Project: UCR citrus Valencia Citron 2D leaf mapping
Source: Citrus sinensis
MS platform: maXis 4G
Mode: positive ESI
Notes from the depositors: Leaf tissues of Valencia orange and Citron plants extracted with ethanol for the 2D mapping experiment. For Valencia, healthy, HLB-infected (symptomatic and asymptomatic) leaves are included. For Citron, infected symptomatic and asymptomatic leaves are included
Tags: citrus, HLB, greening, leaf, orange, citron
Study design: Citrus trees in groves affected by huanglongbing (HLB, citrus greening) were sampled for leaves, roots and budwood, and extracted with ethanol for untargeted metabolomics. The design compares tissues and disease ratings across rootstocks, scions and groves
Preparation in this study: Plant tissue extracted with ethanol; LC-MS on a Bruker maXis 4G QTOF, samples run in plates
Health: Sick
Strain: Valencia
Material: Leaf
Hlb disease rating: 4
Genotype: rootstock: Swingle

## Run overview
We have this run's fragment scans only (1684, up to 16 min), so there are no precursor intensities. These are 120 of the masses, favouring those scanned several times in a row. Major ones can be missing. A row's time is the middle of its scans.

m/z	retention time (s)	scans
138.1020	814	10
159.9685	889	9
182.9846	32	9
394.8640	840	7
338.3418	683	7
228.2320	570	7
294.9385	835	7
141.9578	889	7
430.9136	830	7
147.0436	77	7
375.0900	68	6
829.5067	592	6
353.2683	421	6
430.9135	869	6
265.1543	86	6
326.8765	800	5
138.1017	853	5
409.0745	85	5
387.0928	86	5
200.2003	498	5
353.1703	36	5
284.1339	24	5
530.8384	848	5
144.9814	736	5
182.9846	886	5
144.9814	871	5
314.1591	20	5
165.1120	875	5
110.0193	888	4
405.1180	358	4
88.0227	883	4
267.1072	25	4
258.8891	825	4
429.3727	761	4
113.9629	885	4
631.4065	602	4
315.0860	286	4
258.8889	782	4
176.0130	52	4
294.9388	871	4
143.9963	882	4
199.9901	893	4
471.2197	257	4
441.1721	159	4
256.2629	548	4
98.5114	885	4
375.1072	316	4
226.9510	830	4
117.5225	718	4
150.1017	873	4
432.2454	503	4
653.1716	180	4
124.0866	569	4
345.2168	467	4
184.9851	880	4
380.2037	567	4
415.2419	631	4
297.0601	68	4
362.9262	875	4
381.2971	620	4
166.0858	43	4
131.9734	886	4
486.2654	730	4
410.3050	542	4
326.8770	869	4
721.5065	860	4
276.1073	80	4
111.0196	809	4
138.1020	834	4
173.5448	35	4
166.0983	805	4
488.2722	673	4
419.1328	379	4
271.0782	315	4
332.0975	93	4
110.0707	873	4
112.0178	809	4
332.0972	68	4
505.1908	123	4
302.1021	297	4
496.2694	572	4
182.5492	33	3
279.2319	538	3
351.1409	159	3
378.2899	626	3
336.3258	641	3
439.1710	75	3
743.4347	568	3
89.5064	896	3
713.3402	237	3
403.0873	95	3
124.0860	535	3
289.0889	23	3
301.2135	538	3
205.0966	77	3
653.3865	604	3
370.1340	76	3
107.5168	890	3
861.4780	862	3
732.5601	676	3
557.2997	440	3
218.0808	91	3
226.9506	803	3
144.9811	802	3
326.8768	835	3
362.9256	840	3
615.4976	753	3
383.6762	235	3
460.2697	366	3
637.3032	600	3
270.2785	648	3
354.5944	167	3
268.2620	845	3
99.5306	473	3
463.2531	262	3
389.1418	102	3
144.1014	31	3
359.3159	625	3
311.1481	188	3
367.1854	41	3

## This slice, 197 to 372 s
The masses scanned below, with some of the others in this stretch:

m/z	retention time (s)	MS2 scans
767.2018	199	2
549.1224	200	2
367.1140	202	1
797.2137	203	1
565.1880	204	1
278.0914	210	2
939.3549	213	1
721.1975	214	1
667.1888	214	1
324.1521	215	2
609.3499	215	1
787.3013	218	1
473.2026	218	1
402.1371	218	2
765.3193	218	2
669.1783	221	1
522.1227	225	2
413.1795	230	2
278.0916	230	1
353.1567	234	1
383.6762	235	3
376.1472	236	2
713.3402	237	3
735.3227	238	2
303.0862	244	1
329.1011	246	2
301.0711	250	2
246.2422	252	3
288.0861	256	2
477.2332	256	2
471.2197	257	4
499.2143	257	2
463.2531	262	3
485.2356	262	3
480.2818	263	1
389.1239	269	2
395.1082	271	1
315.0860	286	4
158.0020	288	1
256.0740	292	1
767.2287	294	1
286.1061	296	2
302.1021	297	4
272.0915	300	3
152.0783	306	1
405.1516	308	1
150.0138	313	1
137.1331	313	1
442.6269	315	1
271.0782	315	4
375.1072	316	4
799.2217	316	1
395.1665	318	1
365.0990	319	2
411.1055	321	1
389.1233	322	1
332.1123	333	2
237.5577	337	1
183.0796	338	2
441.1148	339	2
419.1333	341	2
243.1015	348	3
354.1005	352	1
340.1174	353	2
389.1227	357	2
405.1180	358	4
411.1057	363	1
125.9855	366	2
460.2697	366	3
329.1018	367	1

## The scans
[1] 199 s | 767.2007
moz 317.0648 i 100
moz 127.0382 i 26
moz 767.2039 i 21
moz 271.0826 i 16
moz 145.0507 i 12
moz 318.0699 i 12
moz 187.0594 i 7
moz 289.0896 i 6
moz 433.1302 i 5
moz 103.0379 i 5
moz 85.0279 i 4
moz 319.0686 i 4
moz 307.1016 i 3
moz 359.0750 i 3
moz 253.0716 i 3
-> C34H39O20+; most likely C34H38O20 as [M+H]+. No structure assigned. Estimated probability 0.86.
Fragment ions: 103.0379: C4H7O3+; 127.0382: C6H7O3+; 145.0507: C6H9O4+; 187.0594: C8H11O5+; 271.0826: C12H15O7+; 289.0896: C12H17O8+; 317.0648: C16H13O7+; 767.2039: C34H39O20+ (precursor)
Candidates for C34H38O20 [M+H]+, with the chance of each: 0.11 COc1cc(-c2oc3cc(O)cc(O)c3c(=O)c2OC2OC(COC(=O)CC(C)(O)CC(=O)O)C(O)C(O)C2OC2OC(C)C(=O)C(O)C2O)ccc1O (in silico); 0.89 something else

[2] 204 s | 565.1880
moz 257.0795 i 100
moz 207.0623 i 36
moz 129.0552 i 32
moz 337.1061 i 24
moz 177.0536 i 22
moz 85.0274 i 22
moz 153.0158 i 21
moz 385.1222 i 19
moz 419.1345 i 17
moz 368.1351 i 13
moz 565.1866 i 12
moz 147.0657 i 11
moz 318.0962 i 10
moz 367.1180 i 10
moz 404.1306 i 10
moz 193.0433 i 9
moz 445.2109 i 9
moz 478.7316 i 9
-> C27H33O13+; most likely C27H32O13 as [M+H]+. No structure assigned. A better scan would help confirm this. Estimated probability 0.92.
Fragment ions: 85.0274: C4H5O2+; 129.0552: C6H9O3+; 147.0657: C6H11O4+; 177.0536: C10H9O3+; 257.0795: C15H13O4+; 337.1061: C20H17O5+; 367.1180: C21H19O6+; 419.1345: C21H23O9+
Candidates for C27H32O13 [M+H]+, with the chance of each: 0.10 Pinocembrin 7-rhamnosylglucoside, CC1OC(OC2C(Oc3cc(O)c4c(c3)OC(c3ccccc3)CC4=O)OC(CO)C(O)C2O)C(O)C(O)C1O; 0.07 CC1OC(OCC2OC(Oc3cc(O)c4c(c3)OC(c3ccccc3)CC4=O)C(O)C(O)C2O)C(O)C(O)C1O; 0.83 something else

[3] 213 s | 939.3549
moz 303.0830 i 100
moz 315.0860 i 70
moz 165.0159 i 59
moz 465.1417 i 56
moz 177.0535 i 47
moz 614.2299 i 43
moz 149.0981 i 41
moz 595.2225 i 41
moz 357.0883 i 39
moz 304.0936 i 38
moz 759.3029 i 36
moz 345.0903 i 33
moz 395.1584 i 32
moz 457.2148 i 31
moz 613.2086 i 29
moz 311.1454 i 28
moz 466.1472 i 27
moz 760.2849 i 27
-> C44H59O22+; most likely C44H58O22 as [M+H]+. No structure assigned. A better scan would help confirm this. Estimated probability 0.72.
Fragment ions: 177.0535: C10H9O3+; 311.1454: C23H19O+; 315.0860: C17H15O6+; 345.0903: C25H13O2+; 457.2148: C33H29O2+; 595.2225: C25H39O16+; 613.2086: C28H37O15+

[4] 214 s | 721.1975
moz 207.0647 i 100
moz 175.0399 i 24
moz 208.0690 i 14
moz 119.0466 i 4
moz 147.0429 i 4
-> Ion formula probably C33H37O18+. Estimated probability 0.67.
Fragment ions: 175.0399: C10H7O3+; 207.0647: C11H11O4+

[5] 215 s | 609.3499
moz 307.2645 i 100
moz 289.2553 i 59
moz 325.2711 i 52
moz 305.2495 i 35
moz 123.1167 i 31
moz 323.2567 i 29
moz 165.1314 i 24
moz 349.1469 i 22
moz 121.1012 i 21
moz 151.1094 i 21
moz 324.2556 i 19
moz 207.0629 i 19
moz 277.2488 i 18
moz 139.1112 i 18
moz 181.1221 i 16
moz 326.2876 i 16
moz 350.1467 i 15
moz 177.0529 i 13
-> Ion formula probably C29H53O13+. Another ion of the same compound would help confirm this. Estimated probability 0.65.
Fragment ions: 121.1012: C9H13+; 123.1167: C9H15+; 139.1112: C9H15O+; 177.0529: C10H9O3+; 181.1221: C11H17O2+; 305.2495: C20H33O2+; 307.2645: C20H35O2+; 323.2567: C20H35O3+; 325.2711: C20H37O3+; 349.1469: C15H25O9+

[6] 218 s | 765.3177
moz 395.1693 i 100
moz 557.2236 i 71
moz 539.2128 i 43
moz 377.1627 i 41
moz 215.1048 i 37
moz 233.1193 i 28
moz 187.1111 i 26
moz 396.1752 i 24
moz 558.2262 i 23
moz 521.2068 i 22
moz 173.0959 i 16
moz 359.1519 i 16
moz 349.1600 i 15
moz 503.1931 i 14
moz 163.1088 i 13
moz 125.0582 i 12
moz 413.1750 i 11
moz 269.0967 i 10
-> Ion formula probably C34H53O19+. Estimated probability 0.79.
Fragment ions: 125.0582: C7H9O2+; 173.0959: C12H13O+; 187.1111: C13H15O+; 215.1048: C14H15O2+; 269.0967: C20H13O+; 349.1600: C26H21O+; 359.1519: C13H27O11+; 377.1627: C13H29O12+; 395.1693: C20H27O8+; 413.1750: C27H25O4+; 503.1931: C19H35O15+; 521.2068: C19H37O16+

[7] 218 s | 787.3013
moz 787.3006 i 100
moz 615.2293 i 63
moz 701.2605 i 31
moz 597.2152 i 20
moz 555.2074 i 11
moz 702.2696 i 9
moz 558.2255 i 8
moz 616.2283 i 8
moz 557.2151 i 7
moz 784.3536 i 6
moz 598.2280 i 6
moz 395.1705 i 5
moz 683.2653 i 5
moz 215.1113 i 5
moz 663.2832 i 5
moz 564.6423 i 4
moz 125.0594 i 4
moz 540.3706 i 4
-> Ion formula probably C34H52NaO19+. Another ion of the same compound would help confirm this. Estimated probability 0.77.
Fragment ions: 125.0594: C7H9O2+; 557.2151: C24H38NaO13+; 787.3006: C34H52NaO19+ (precursor)

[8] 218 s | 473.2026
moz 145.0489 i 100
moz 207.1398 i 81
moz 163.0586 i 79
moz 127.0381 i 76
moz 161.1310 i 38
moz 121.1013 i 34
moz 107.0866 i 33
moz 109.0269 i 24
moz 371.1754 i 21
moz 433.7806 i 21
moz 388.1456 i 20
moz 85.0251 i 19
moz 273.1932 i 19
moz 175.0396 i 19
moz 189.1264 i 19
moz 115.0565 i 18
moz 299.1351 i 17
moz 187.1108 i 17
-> Ion formula probably C22H33O11+.

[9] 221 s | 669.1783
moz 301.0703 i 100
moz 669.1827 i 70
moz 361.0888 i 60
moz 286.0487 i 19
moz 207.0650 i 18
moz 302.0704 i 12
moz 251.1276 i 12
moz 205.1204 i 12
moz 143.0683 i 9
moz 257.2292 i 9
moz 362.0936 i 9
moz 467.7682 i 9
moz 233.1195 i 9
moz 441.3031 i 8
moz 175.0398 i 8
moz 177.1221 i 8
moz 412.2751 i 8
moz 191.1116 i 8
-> C33H33O15+; most likely C33H32O15 as [M+H]+. No structure assigned. Estimated probability 0.87. Likely class: Flavonoids. A better scan would help confirm this.
Fragment ions: 175.0398: C10H7O3+; 205.1204: C13H17O2+; 207.0650: C11H11O4+; 251.1276: C14H19O4+; 301.0703: C16H13O6+; 669.1827: C33H33O15+ (precursor)
Candidates for C33H32O15 [M+H]+, with the chance of each: 0.12 COc1cc(-c2cc(=O)c3c(O)cc(OC4OC(COC(=O)C=Cc5cc(OC)c(O)c(OC)c5)C(O)C(O)C4O)cc3o2)ccc1O (in silico); 0.04 COc1cc(C=CC(=O)OCC2OC(Oc3cc4oc(-c5ccc(O)cc5)cc(=O)c4c(O)c3OC)C(O)C(O)C2O)cc(OC)c1O; 0.03 COc1cc(C=CC(=O)OCC2OC(Oc3cc(OC)c4c(=O)cc(-c5ccc(O)c(O)c5)oc4c3)C(O)C(O)C2O)cc(OC)c1O (in silico); 0.81 something else

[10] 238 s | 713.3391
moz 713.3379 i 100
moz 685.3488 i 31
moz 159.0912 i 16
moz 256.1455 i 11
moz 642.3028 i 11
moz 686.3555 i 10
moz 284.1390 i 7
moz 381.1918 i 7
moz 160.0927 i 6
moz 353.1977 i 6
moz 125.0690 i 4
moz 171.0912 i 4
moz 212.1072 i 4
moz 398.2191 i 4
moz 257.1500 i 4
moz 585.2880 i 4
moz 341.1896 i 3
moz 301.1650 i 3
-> C37H45N8O7+; most likely C37H44N8O7 as [M+H]+. No structure assigned. Estimated probability 0.94.
Fragment ions: 159.0912: C10H11N2+; 171.0912: C11H11N2+; 212.1072: C14H14NO+; 284.1390: C16H18N3O2+; 642.3028: C34H40N7O6+ (C3H5NO lost); 685.3488: C36H45N8O6+ (CO lost); 713.3379: C37H45N8O7+ (precursor)
Candidates for C37H44N8O7 [M+H]+, with the chance of each: 0.21 CC1NC(=O)CNC(=O)CNC(=O)C(Cc2ccccc2)NC(=O)C(Cc2c[nH]c3ccccc23)NC(=O)C2CCCN2C(=O)C2CCCN2C1=O (in silico); 0.79 something else

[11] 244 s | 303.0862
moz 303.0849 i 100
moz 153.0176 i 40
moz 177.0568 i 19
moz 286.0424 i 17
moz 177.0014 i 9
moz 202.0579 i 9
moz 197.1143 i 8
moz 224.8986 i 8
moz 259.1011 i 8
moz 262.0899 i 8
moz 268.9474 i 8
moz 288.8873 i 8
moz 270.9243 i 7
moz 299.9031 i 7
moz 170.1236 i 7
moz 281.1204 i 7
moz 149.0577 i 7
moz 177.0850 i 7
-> Ion formula probably C16H15O6+.

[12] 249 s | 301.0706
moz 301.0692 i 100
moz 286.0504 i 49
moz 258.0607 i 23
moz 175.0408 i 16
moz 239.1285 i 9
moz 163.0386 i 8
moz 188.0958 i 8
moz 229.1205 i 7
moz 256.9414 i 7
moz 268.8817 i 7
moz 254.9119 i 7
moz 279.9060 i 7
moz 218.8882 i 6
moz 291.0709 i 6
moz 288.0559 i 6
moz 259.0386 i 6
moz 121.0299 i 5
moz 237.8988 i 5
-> Ion formula probably C16H13O6+.

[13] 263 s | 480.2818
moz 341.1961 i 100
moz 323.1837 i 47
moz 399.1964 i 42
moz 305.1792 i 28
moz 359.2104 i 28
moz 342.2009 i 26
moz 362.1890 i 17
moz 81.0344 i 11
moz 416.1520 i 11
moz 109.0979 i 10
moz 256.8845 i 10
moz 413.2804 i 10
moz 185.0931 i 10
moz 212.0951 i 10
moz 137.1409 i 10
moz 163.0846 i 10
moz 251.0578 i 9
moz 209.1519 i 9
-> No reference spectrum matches. No confident formula. Low-mass fragments fit 81.0344 C5H5O+.

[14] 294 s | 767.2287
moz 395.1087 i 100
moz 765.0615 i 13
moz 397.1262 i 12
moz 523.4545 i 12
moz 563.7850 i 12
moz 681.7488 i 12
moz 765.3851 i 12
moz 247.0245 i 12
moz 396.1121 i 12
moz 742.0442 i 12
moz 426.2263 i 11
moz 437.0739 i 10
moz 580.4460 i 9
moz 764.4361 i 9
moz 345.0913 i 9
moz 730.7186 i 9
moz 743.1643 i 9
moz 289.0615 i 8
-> Ion formula probably C40H40NaO14+. A better scan would help confirm this. Estimated probability 0.88.
Fragment ions: 247.0245: C12H7O6+

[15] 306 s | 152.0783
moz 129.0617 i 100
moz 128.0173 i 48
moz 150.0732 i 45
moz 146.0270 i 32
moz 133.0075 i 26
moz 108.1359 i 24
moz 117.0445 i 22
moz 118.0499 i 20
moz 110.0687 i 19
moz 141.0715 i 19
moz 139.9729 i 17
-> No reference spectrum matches. No confident formula. Mass differences fit C2H2O to 110.0687.

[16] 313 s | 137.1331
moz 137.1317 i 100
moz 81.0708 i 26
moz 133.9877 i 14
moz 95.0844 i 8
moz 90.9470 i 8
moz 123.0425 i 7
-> The ion is C10H17+. Estimated probability 0.95.
Fragment ions: 81.0708: C6H9+ (C4H8 lost); 95.0844: C7H11+ (C3H6 lost); 137.1317: C10H17+ (precursor)

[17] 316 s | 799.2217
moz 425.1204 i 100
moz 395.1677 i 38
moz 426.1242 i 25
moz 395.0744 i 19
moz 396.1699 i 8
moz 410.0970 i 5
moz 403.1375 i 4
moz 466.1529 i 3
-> Ion formula probably C40H40NaO16+. Estimated probability 0.90.

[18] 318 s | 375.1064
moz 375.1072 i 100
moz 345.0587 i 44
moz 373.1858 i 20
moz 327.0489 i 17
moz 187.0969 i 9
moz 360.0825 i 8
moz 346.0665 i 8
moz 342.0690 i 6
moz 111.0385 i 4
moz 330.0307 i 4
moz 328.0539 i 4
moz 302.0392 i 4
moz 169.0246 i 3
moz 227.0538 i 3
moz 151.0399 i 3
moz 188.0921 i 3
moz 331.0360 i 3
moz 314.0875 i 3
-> C19H19O8+; most likely C19H18O8 as [M+H]+. No structure assigned. A better scan would help confirm this. Estimated probability 0.77.
Fragment ions: 151.0399: C8H7O3+; 227.0538: C10H11O6+; 327.0489: C17H11O7+; 345.0587: C17H13O8+ (C2H6 lost); 375.1072: C19H19O8+ (precursor)

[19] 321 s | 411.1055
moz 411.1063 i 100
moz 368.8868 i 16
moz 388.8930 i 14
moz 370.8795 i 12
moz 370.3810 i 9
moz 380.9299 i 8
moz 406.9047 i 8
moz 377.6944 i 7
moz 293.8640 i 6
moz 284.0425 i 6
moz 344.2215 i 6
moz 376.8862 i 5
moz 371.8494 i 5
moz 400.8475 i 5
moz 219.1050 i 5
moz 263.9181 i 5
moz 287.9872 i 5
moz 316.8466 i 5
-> The ion is C20H20NaO8+. Another ion of the same compound would help confirm this.

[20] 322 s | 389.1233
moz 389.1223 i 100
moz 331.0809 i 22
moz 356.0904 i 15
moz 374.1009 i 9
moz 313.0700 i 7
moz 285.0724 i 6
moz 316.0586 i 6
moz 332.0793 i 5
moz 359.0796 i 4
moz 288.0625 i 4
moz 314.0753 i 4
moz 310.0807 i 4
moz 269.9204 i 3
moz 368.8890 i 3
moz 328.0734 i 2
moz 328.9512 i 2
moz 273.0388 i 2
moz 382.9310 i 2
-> Artemetin, COc1ccc(-c2oc3cc(OC)c(OC)c(O)c3c(=O)c2OC)cc1OC or a close isomer (C20H20O8, [M+H]+). Estimated probability 0.94. Likely class: Flavonoids.
Fragment ions: 273.0388: C14H9O6+; 313.0700: C17H13O6+ (C3H8O2 lost); 331.0809: C17H15O7+ (C3H6O lost); 389.1223: C20H21O8+ (precursor)
Candidates for C20H20O8 [M+H]+, with the chance of each: 0.21 Artemetin, COc1ccc(-c2oc3cc(OC)c(OC)c(O)c3c(=O)c2OC)cc1OC; 0.79 something else

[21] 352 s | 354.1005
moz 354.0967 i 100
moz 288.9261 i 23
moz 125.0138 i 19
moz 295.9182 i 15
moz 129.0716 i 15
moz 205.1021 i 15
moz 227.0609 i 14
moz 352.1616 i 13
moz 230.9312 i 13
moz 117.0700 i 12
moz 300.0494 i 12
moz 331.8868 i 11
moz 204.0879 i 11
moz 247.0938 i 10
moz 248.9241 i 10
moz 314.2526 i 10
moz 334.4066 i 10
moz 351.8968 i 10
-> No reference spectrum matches. No confident formula. Low-mass fragments fit 117.0700 C9H9+.

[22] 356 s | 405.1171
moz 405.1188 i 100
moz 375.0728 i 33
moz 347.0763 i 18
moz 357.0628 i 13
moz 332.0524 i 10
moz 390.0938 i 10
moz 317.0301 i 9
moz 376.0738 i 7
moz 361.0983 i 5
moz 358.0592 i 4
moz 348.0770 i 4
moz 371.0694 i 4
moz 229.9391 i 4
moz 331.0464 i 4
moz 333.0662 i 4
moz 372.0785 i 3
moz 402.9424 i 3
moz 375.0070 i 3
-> C20H21O9+; most likely C20H20O9 as [M+H]+. No structure assigned. Estimated probability 0.87.
Fragment ions: 317.0301: C15H9O8+ (C5H12O lost); 331.0464: C16H11O8+ (C4H10O lost); 347.0763: C17H15O8+ (C3H6O lost); 357.0628: C18H13O8+; 375.0728: C18H15O9+ (C2H6 lost); 405.1188: C20H21O9+ (precursor)

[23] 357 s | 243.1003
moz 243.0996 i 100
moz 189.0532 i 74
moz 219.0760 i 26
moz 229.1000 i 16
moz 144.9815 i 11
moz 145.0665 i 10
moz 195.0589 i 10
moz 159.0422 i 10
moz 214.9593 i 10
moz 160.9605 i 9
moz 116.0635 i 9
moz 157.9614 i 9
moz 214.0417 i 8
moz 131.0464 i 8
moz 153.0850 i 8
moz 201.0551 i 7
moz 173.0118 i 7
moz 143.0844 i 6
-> The ion is C15H15O3+. A better scan would help confirm this.

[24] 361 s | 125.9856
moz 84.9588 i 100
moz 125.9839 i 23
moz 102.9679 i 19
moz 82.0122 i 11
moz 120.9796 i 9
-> Likely calcium adduct ion: CaC3H4NO2+. Estimated probability 0.89.

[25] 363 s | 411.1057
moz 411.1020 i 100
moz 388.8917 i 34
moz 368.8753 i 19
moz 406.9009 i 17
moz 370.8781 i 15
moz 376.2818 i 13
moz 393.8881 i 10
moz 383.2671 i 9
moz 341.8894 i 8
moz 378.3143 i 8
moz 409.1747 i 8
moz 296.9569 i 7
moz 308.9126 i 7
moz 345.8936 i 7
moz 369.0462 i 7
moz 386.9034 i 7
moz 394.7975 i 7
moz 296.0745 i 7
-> Ion formula probably C20H20NaO8+. A better scan would help confirm this. Some main peaks are unassigned, so the spectrum may be mixed.

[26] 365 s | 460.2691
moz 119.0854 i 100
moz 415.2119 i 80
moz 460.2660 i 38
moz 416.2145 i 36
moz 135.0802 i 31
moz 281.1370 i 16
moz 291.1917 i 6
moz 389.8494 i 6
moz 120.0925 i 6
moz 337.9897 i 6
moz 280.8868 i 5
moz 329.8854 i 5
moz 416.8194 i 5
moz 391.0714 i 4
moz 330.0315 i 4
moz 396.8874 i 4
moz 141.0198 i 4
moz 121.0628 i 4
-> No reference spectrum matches. No confident formula. Mass differences fit C2H7N to 415.2119. Low-mass fragments fit 119.0854 C9H11+.

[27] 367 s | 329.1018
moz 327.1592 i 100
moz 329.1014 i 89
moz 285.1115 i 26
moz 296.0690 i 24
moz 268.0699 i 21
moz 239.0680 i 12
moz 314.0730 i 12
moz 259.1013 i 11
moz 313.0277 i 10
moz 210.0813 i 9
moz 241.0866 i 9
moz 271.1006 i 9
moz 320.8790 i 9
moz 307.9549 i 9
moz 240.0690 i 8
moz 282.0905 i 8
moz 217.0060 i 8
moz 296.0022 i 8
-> Ion formula probably C18H17O6+.

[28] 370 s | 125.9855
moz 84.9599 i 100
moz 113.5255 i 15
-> Likely calcium adduct ion: CaC3H4NO2+. A better scan would help confirm this. Estimated probability 0.87.

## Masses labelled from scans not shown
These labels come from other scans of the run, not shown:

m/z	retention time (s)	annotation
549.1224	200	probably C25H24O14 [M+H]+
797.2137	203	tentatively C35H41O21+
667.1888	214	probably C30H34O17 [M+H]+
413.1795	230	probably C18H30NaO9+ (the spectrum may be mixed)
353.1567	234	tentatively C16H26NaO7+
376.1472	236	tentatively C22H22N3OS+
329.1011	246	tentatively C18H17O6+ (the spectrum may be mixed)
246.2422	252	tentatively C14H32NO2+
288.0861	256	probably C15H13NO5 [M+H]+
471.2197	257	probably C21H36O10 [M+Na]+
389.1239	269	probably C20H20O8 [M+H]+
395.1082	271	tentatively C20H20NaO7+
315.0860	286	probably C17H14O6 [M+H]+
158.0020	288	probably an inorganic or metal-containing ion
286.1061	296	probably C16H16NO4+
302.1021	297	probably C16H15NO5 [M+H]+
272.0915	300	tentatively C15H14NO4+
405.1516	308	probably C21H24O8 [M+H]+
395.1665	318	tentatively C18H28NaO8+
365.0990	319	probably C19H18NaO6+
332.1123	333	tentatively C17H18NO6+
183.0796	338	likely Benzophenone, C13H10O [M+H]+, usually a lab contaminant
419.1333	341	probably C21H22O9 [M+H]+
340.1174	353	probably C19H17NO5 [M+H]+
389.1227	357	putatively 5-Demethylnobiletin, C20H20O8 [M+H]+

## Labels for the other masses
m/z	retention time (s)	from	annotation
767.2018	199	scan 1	probably C34H38O20 [M+H]+
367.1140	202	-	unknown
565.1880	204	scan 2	probably C27H32O13 [M+H]+
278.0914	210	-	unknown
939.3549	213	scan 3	probably C44H58O22 [M+H]+
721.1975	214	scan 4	tentatively C33H37O18+
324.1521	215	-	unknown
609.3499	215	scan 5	tentatively C29H53O13+
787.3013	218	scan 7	tentatively C34H52NaO19+
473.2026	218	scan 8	tentatively C22H33O11+
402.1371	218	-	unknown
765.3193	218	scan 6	tentatively C34H53O19+
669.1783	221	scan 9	probably C33H32O15 [M+H]+
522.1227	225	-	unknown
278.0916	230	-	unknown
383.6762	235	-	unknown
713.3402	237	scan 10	probably C37H44N8O7 [M+H]+
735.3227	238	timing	probably [M+Na]+ of the molecule that gives 713.3402 (C37H44N8O7)
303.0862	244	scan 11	tentatively C16H15O6+
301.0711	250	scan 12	tentatively C16H13O6+
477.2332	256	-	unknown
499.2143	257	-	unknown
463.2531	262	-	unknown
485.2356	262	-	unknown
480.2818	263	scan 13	unknown
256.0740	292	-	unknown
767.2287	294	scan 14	tentatively C40H40NaO14+
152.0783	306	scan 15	unknown
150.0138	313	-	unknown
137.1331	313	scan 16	C10H17+
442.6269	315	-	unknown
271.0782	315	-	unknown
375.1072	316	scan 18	probably C19H18O8 [M+H]+
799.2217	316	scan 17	tentatively C40H40NaO16+
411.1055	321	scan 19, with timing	probably [M+Na]+ of the molecule that gives 389.1233 (Artemetin or an isomer)
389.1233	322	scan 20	Artemetin or an isomer, C20H20O8 [M+H]+
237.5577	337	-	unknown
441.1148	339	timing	probably [M+Na]+ of the molecule that gives 419.1333 (C21H22O9)
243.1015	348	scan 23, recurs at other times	probably C15H15O3+ (perhaps background, or a peak's tail)
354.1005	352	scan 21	unknown
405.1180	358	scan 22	probably C20H20O9 [M+H]+
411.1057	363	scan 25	tentatively C20H20NaO8+ (the spectrum may be mixed)
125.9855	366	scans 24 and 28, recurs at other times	probably a calcium adduct ion (perhaps background, or a peak's tail)
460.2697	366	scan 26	unknown
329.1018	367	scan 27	tentatively C18H17O6+

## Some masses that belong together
- At 237 s, 2 masses probably come from one molecule, C37H44N8O7: 713.3402 [M+H]+ and 735.3227 [M+Na]+.
- At 322 s, 2 masses probably come from one molecule, Artemetin or an isomer (C20H20O8): 389.1233 [M+H]+ and 411.1055 [M+Na]+.
- At 341 s, 2 masses probably come from one molecule, C21H22O9: 419.1333 [M+H]+ and 441.1148 [M+Na]+.